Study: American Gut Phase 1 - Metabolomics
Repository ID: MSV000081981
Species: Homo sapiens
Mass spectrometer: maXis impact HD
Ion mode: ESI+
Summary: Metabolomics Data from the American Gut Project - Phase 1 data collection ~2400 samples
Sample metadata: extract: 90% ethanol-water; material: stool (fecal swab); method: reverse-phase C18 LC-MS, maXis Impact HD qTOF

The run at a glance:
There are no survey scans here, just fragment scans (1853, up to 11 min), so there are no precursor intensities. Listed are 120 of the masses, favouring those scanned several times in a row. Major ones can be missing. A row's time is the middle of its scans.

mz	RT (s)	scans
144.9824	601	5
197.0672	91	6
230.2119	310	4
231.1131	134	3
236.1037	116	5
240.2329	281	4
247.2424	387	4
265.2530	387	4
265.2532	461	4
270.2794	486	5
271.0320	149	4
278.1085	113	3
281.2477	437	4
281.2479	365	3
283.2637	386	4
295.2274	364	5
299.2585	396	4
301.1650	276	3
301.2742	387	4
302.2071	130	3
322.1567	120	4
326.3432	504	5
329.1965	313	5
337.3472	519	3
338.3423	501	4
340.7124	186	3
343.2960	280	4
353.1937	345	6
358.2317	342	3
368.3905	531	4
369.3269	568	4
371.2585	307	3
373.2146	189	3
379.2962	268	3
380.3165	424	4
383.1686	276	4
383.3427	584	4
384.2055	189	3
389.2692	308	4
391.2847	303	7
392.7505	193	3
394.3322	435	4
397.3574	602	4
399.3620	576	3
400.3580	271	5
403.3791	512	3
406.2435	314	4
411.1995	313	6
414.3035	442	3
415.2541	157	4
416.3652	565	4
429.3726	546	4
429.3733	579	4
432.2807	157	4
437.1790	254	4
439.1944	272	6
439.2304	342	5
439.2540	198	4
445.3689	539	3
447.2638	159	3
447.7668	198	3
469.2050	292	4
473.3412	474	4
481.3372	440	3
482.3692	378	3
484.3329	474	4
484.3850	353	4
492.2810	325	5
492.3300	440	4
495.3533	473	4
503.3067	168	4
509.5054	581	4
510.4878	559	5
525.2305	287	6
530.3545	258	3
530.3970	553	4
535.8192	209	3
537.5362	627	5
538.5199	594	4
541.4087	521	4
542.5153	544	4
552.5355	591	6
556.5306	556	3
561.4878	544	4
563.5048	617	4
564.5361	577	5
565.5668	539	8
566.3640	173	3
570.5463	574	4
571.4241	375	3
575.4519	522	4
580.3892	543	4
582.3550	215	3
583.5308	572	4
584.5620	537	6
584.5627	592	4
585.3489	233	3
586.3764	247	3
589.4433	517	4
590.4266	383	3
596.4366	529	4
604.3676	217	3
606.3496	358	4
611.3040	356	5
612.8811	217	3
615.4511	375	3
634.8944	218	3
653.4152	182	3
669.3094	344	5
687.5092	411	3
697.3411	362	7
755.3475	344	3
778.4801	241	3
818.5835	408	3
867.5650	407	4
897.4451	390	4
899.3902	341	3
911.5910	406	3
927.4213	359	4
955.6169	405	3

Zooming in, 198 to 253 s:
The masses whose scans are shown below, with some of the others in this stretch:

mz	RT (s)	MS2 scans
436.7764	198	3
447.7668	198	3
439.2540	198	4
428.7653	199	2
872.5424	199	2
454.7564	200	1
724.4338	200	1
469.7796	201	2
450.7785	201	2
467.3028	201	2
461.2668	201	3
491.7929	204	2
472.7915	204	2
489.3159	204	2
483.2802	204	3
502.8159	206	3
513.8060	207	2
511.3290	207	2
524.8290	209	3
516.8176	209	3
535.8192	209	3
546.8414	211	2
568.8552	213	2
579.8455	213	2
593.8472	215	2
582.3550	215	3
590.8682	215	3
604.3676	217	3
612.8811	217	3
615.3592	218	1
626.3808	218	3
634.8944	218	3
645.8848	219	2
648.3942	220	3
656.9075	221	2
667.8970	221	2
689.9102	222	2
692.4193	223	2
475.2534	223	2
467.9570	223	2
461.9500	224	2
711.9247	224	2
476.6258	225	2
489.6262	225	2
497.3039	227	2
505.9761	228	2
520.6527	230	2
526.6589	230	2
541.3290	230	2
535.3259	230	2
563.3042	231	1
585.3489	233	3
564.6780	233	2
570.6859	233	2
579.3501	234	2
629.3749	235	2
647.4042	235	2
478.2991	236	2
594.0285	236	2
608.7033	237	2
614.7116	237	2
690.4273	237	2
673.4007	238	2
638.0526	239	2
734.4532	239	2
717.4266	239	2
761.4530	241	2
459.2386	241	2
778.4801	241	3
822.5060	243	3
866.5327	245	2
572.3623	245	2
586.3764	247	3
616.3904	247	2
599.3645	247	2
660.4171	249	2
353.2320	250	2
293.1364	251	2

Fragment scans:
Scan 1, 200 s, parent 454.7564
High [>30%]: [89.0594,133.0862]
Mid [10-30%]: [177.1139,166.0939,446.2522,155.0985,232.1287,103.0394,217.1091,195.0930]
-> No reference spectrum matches. No confident formula. Small ions: 103.0394 C4H7O3+, 89.0594 C4H9O2+.

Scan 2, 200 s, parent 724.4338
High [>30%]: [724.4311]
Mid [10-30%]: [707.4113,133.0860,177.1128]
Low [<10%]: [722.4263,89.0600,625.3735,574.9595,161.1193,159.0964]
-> Best ion formula, uncertain: C31H66NO17+. This scan alone may not settle the call.

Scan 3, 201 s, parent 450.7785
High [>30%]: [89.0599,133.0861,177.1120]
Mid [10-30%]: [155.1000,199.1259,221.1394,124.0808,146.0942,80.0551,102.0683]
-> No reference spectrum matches. No confident formula. Small ions: 89.0599 C4H9O2+.

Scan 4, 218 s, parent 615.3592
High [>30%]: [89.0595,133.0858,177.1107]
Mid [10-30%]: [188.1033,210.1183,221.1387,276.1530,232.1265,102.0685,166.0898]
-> Ion formula C28H55O14+; adduct and structure open. Another ion of the same compound would help confirm this.
Peak formulas, by exact mass:
- 221.1387 = C10H21O5+
- 89.0595 = C4H9O2+

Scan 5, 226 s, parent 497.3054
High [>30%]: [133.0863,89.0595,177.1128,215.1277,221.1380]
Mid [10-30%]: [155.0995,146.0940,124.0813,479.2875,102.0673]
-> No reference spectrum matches. No confident formula. Small ions: 89.0595 C4H9O2+.

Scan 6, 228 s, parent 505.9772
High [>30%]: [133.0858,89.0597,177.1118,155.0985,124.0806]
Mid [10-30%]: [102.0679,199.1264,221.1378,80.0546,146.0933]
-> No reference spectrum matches. No confident formula. Small ions: 89.0597 C4H9O2+.

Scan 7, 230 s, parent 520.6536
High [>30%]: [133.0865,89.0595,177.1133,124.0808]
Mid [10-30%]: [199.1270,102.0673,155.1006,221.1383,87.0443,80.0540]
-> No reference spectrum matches. No confident formula. Small ions: 89.0595 C4H9O2+, 87.0443 C4H7O2+.

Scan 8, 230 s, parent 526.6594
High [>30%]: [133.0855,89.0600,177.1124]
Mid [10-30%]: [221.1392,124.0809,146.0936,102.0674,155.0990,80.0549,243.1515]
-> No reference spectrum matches. No confident formula. Small ions: 89.0600 C4H9O2+.

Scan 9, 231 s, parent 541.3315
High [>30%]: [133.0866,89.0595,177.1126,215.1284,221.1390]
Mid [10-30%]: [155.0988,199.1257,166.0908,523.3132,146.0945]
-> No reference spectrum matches. No confident formula. Small ions: 89.0595 C4H9O2+.

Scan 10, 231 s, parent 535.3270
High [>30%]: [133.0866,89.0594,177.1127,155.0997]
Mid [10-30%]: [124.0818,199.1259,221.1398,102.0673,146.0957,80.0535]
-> Best ion formula, uncertain: C30H47O8+. This scan alone may not settle the call.

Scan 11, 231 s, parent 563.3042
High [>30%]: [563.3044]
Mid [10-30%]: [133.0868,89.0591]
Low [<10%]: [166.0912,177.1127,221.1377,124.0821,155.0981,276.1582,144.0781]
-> C25H48NaO12+; most likely C25H48O12 as [M+Na]+. No structure assigned. Another ion of the same compound would help confirm this.
Peak formulas, by exact mass:
- 563.3044 = C25H48NaO12+ (precursor)
- 221.1377 = C10H21O5+
- 89.0591 = C4H9O2+

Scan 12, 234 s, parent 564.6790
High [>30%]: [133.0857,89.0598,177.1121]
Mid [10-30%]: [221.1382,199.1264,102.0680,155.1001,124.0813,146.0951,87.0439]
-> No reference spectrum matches. No confident formula. Small ions: 89.0598 C4H9O2+, 87.0439 C4H7O2+.

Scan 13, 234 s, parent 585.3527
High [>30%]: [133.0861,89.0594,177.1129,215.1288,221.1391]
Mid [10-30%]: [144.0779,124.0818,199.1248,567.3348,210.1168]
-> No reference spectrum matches. No confident formula. Small ions: 89.0594 C4H9O2+.

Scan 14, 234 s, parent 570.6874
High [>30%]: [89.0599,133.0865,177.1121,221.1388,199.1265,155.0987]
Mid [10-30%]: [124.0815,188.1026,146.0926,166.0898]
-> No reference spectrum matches. No confident formula. Small ions: 146.0926 C5H12N3O2+, 89.0599 C4H9O2+.

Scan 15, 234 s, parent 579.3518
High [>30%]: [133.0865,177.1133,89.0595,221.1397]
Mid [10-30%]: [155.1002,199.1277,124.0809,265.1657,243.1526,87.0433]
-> Best ion formula, uncertain: C32H51O9+. This scan alone may not settle the call.

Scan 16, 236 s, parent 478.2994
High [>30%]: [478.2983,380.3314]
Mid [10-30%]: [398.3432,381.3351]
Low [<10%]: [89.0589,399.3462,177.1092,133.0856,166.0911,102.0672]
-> Best ion formula, uncertain: C27H44NO4S+. Likely class: Steroids and steroid derivatives.
Peak formulas, by exact mass:
- 478.2983 = C27H44NO4S+ (precursor)
- 380.3314 = C27H42N+ (H2O4S lost)

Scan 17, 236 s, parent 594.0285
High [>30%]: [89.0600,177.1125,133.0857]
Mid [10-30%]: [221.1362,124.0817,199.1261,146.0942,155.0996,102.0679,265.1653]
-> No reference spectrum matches. No confident formula. Small ions: 89.0600 C4H9O2+.

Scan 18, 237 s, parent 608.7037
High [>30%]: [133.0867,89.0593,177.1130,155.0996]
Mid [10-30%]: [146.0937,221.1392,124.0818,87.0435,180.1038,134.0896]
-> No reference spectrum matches. No confident formula. Small ions: 89.0593 C4H9O2+.

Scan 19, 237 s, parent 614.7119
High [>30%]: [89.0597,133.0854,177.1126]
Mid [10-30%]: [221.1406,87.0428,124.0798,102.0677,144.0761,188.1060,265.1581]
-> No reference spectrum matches. No confident formula. Small ions: 89.0597 C4H9O2+.

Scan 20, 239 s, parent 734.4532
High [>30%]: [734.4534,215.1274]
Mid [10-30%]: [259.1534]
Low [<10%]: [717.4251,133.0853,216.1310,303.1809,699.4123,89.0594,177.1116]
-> C33H68NO16+; most likely C33H64O16 as [M+NH4]+. No structure assigned.
Peak formulas, by exact mass:
- 734.4534 = C33H68NO16+ (precursor)
- 717.4251 = C33H65O16+ (NH3 lost)
- 303.1809 = C15H27O6+
- 259.1534 = C13H23O5+
- 215.1274 = C11H19O4+
- 89.0594 = C4H9O2+

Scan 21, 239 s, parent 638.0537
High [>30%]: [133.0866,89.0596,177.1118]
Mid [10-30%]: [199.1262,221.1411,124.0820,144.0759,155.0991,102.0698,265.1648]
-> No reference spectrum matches. No confident formula. Small ions: 89.0596 C4H9O2+.

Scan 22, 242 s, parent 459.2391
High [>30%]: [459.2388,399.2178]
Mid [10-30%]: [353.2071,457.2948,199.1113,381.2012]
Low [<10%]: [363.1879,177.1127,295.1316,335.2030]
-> Best ion formula, uncertain: C26H35O7+. This scan alone may not settle the call.

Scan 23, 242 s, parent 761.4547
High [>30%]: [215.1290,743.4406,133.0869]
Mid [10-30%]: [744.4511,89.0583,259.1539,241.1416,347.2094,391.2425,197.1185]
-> Ion formula C35H69O17+; adduct and structure open. This scan alone may not settle the call.

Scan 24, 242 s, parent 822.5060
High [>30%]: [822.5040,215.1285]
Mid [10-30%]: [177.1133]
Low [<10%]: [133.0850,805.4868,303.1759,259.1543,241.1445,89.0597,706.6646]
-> C37H76NO18+; most likely C37H72O18 as [M+NH4]+. No structure assigned.
Candidates for C37H72O18 [M+NH4]+, with the chance of each:
- O=C(O)CCCCCCCC(=O)OCCOCCOCCOCCOCCOCCOCCOCCOCCOCCOCCOCCOCCOCCO (in silico): 19%
- other: 81%
Peak formulas, by exact mass:
- 822.5040 = C37H76NO18+ (precursor)
- 259.1543 = C13H23O5+
- 241.1445 = C13H21O4+
- 215.1285 = C11H19O4+
- 89.0597 = C4H9O2+

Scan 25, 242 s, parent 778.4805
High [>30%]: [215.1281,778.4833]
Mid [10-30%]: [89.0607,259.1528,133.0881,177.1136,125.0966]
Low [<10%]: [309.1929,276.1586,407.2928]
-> C35H72NO17+; most likely C35H68O17 as [M+NH4]+. No structure assigned. This scan alone may not settle the call.
Candidates for C35H68O17 [M+NH4]+, with the chance of each:
- O=C(O)CCCCCCCC(=O)OCCOCCOCCOCCOCCOCCOCCOCCOCCOCCOCCOCCOCCO (in silico): 19%
- other: 81%
Peak formulas, by exact mass:
- 778.4833 = C35H72NO17+ (precursor)
- 276.1586 = C16H22NO3+
- 215.1281 = C11H19O4+
- 125.0966 = C8H13O+
- 89.0607 = C4H9O2+

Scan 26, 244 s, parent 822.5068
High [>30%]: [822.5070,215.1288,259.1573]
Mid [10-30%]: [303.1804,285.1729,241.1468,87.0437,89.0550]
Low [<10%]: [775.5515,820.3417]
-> Ion formula C37H76NO18+; adduct and structure open. This scan alone may not settle the call.
Peak formulas, by exact mass:
- 822.5070 = C37H76NO18+ (precursor)
- 303.1804 = C15H27O6+
- 285.1729 = C18H23NO2+•
- 259.1573 = C16H21NO2+•
- 241.1468 = C16H19NO+•
- 215.1288 = C11H19O4+
- 87.0437 = C4H7O2+

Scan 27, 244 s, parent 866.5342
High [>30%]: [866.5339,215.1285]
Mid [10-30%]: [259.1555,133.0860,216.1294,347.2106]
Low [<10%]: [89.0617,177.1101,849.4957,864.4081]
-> C39H80NO19+; most likely C39H76O19 as [M+NH4]+. No structure assigned. This scan alone may not settle the call.
Candidates for C39H76O19 [M+NH4]+, with the chance of each:
- O=C(O)CCCCCCCC(=O)OCCOCCOCCOCCOCCOCCOCCOCCOCCOCCOCCOCCOCCOCCOCCO (in silico): 17%
- other: 83%
Peak formulas, by exact mass:
- 866.5339 = C39H80NO19+ (precursor)
- 215.1285 = C11H19O4+

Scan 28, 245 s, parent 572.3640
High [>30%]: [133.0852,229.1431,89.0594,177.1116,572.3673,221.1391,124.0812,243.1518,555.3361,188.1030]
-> Best ion formula, uncertain: C26H54NO12+. This scan alone may not settle the call.
Peak formulas, by exact mass:
- 572.3673 = C26H54NO12+ (precursor)
- 555.3361 = C26H51O12+ (NH3 lost)
- 229.1431 = C12H21O4+
- 221.1391 = C10H21O5+
- 89.0594 = C4H9O2+

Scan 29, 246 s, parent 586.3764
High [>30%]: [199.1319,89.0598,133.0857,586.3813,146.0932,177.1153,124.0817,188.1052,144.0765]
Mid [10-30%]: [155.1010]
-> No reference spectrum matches. No confident formula. Small ions: 144.0765 C5H10N3O2+, 89.0598 C4H9O2+.

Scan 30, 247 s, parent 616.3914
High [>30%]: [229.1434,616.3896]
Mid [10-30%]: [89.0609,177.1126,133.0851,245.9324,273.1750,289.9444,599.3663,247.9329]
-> Best ion formula, uncertain: C28H58NO13+. This scan alone may not settle the call.

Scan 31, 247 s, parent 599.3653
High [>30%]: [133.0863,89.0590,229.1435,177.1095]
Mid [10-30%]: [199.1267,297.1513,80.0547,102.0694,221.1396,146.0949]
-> Best ion formula, uncertain: C28H55O13+. This scan alone may not settle the call.
Candidates, with the chance of each:
- HO-PEG14-OH, OCCOCCOCCOCCOCCOCCOCCOCCOCCOCCOCCOCCOCCOCCO as [M+H-2H2O]+: 23%
- CCCCCC(=O)OCCOCCOCCOCCOCCOCCOCCOCCOCCOCCC(=O)OC as [M+H]+: 5%
- CCCCCC(=O)OCCOCCOCCOCCOCCOCCOCCOCCOCCOCCOC(C)=O as [M+H]+: 3%
- other: 69%
Peak formulas, by exact mass:
- 229.1435 = C12H21O4+
- 89.0590 = C4H9O2+

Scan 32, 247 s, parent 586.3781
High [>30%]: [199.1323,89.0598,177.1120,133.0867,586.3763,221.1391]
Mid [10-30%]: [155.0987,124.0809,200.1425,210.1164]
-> Best ion formula, uncertain: C27H56NO12+. This scan alone may not settle the call.
Peak formulas, by exact mass:
- 586.3763 = C27H56NO12+ (precursor)
- 221.1391 = C10H21O5+
- 200.1425 = C14H18N+
- 199.1323 = C11H19O3+
- 89.0598 = C4H9O2+

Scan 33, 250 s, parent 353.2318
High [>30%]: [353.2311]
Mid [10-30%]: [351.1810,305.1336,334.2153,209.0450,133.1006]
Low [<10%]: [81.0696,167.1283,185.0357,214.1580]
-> Best ion formula, uncertain: C20H33O5+. This scan alone may not settle the call.

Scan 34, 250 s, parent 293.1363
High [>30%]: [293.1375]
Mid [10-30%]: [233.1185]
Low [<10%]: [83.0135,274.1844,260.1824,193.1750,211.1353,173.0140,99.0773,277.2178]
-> Best ion formula, uncertain: C14H22NaO5+.

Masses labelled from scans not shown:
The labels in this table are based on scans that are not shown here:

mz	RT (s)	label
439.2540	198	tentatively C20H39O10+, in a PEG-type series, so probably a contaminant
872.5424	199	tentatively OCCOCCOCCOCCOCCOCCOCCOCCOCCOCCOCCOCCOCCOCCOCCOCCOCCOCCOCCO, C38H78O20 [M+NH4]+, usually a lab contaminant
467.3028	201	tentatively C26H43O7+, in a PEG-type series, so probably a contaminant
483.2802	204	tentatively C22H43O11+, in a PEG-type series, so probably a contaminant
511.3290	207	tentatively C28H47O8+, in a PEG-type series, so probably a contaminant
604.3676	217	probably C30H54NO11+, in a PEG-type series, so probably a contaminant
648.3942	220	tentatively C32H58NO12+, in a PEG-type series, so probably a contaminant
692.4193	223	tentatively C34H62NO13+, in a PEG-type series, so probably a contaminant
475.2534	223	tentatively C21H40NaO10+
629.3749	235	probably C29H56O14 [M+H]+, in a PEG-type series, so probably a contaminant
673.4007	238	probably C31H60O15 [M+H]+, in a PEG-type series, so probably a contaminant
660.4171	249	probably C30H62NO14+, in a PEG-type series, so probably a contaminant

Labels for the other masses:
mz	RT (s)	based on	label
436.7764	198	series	likely an ethoxylated polymer, one of a series 44.026 Da apart in neutral mass
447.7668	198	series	likely an ethoxylated polymer, one of a series 44.026 Da apart in neutral mass
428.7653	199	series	likely an ethoxylated polymer, one of a series 44.026 Da apart in neutral mass
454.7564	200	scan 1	unknown
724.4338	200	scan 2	tentatively C31H66NO17+
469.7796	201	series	likely an ethoxylated polymer, one of a series 44.026 Da apart in neutral mass
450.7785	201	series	likely an ethoxylated polymer, one of a series 44.026 Da apart in neutral mass
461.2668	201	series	likely an ethoxylated polymer, one of a series 44.026 Da apart in neutral mass
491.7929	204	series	likely an ethoxylated polymer, one of a series 44.026 Da apart in neutral mass
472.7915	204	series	likely an ethoxylated polymer, one of a series 44.026 Da apart in neutral mass
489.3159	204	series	likely an ethoxylated polymer, one of a series 44.026 Da apart in neutral mass
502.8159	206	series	likely an ethoxylated polymer, one of a series 44.026 Da apart in neutral mass
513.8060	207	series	likely an ethoxylated polymer, one of a series 44.026 Da apart in neutral mass
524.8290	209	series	likely an ethoxylated polymer, one of a series 44.026 Da apart in neutral mass
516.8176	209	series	likely an ethoxylated polymer, one of a series 44.026 Da apart in neutral mass
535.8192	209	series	likely an ethoxylated polymer, one of a series 44.026 Da apart in neutral mass
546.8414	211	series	likely an ethoxylated polymer, one of a series 44.026 Da apart in neutral mass
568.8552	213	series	likely an ethoxylated polymer, one of a series 44.026 Da apart in neutral mass
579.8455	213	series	likely an ethoxylated polymer, one of a series 44.026 Da apart in neutral mass
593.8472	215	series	likely an ethoxylated polymer, one of a series 44.026 Da apart in neutral mass
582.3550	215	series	likely an ethoxylated polymer, one of a series 44.026 Da apart in neutral mass
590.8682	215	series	likely an ethoxylated polymer, one of a series 44.026 Da apart in neutral mass
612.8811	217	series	likely an ethoxylated polymer, one of a series 44.026 Da apart in neutral mass
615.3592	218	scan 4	probably C28H55O14+, in a PEG-type series, so probably a contaminant
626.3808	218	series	likely an ethoxylated polymer, one of a series 44.026 Da apart in neutral mass
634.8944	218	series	likely an ethoxylated polymer, one of a series 44.026 Da apart in neutral mass
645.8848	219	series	likely an ethoxylated polymer, one of a series 44.026 Da apart in neutral mass
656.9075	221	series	likely an ethoxylated polymer, one of a series 44.026 Da apart in neutral mass
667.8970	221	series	likely an ethoxylated polymer, one of a series 44.026 Da apart in neutral mass
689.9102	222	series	likely an ethoxylated polymer, one of a series 44.026 Da apart in neutral mass
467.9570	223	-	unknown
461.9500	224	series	likely an ethoxylated polymer, one of a series 44.026 Da apart in neutral mass
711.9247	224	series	likely an ethoxylated polymer, one of a series 44.026 Da apart in neutral mass
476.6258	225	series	likely an ethoxylated polymer, one of a series 44.026 Da apart in neutral mass
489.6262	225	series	likely an ethoxylated polymer, one of a series 44.026 Da apart in neutral mass
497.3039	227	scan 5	unknown
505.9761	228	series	likely an ethoxylated polymer, one of a series 44.026 Da apart in neutral mass
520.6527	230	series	likely an ethoxylated polymer, one of a series 44.026 Da apart in neutral mass
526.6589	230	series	likely an ethoxylated polymer, one of a series 44.026 Da apart in neutral mass
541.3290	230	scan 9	unknown
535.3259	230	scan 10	tentatively C30H47O8+
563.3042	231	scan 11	probably C25H48O12 [M+Na]+
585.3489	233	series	likely an ethoxylated polymer, one of a series 44.026 Da apart in neutral mass
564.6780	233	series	likely an ethoxylated polymer, one of a series 44.026 Da apart in neutral mass
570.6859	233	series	likely an ethoxylated polymer, one of a series 44.026 Da apart in neutral mass
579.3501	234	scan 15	tentatively C32H51O9+
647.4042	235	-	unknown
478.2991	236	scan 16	tentatively C27H44NO4S+
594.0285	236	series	likely an ethoxylated polymer, one of a series 44.026 Da apart in neutral mass
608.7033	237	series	likely an ethoxylated polymer, one of a series 44.026 Da apart in neutral mass
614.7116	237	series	likely an ethoxylated polymer, one of a series 44.026 Da apart in neutral mass
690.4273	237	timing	probably [M+NH4]+ of the molecule that gives 673.4007 (C31H60O15), in a PEG-type series, so probably a contaminant
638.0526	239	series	likely an ethoxylated polymer, one of a series 44.026 Da apart in neutral mass
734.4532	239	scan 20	probably C33H64O16 [M+NH4]+, in a PEG-type series, so probably a contaminant
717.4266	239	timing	probably [M+H]+ of the molecule that gives 734.4532 (C33H64O16), in a PEG-type series, so probably a contaminant
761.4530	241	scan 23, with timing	probably [M+H]+ of the molecule that gives 778.4801 (C35H68O17), in a PEG-type series, so probably a contaminant
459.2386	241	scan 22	tentatively C26H35O7+
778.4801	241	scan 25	probably C35H68O17 [M+NH4]+, in a PEG-type series, so probably a contaminant
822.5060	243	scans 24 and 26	probably C37H72O18 [M+NH4]+, in a PEG-type series, so probably a contaminant
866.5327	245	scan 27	probably C39H76O19 [M+NH4]+, in a PEG-type series, so probably a contaminant
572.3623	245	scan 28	tentatively C26H54NO12+, in a PEG-type series, so probably a contaminant
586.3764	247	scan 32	tentatively C27H56NO12+
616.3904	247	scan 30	tentatively C28H58NO13+, in a PEG-type series, so probably a contaminant
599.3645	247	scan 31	tentatively C28H55O13+
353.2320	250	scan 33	tentatively C20H33O5+
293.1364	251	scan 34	tentatively C14H22NaO5+

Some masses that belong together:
- At 238 s, 2 masses probably come from one molecule, C31H60O15, in a PEG-type series, so probably a contaminant: 673.4007 [M+H]+ and 690.4273 [M+NH4]+.
- At 239 s, 2 masses probably come from one molecule, C33H64O16, in a PEG-type series, so probably a contaminant: 734.4532 [M+NH4]+ and 717.4266 [M+H]+.
- At 241 s, 2 masses probably come from one molecule, C35H68O17, in a PEG-type series, so probably a contaminant: 778.4801 [M+NH4]+ and 761.4530 [M+H]+.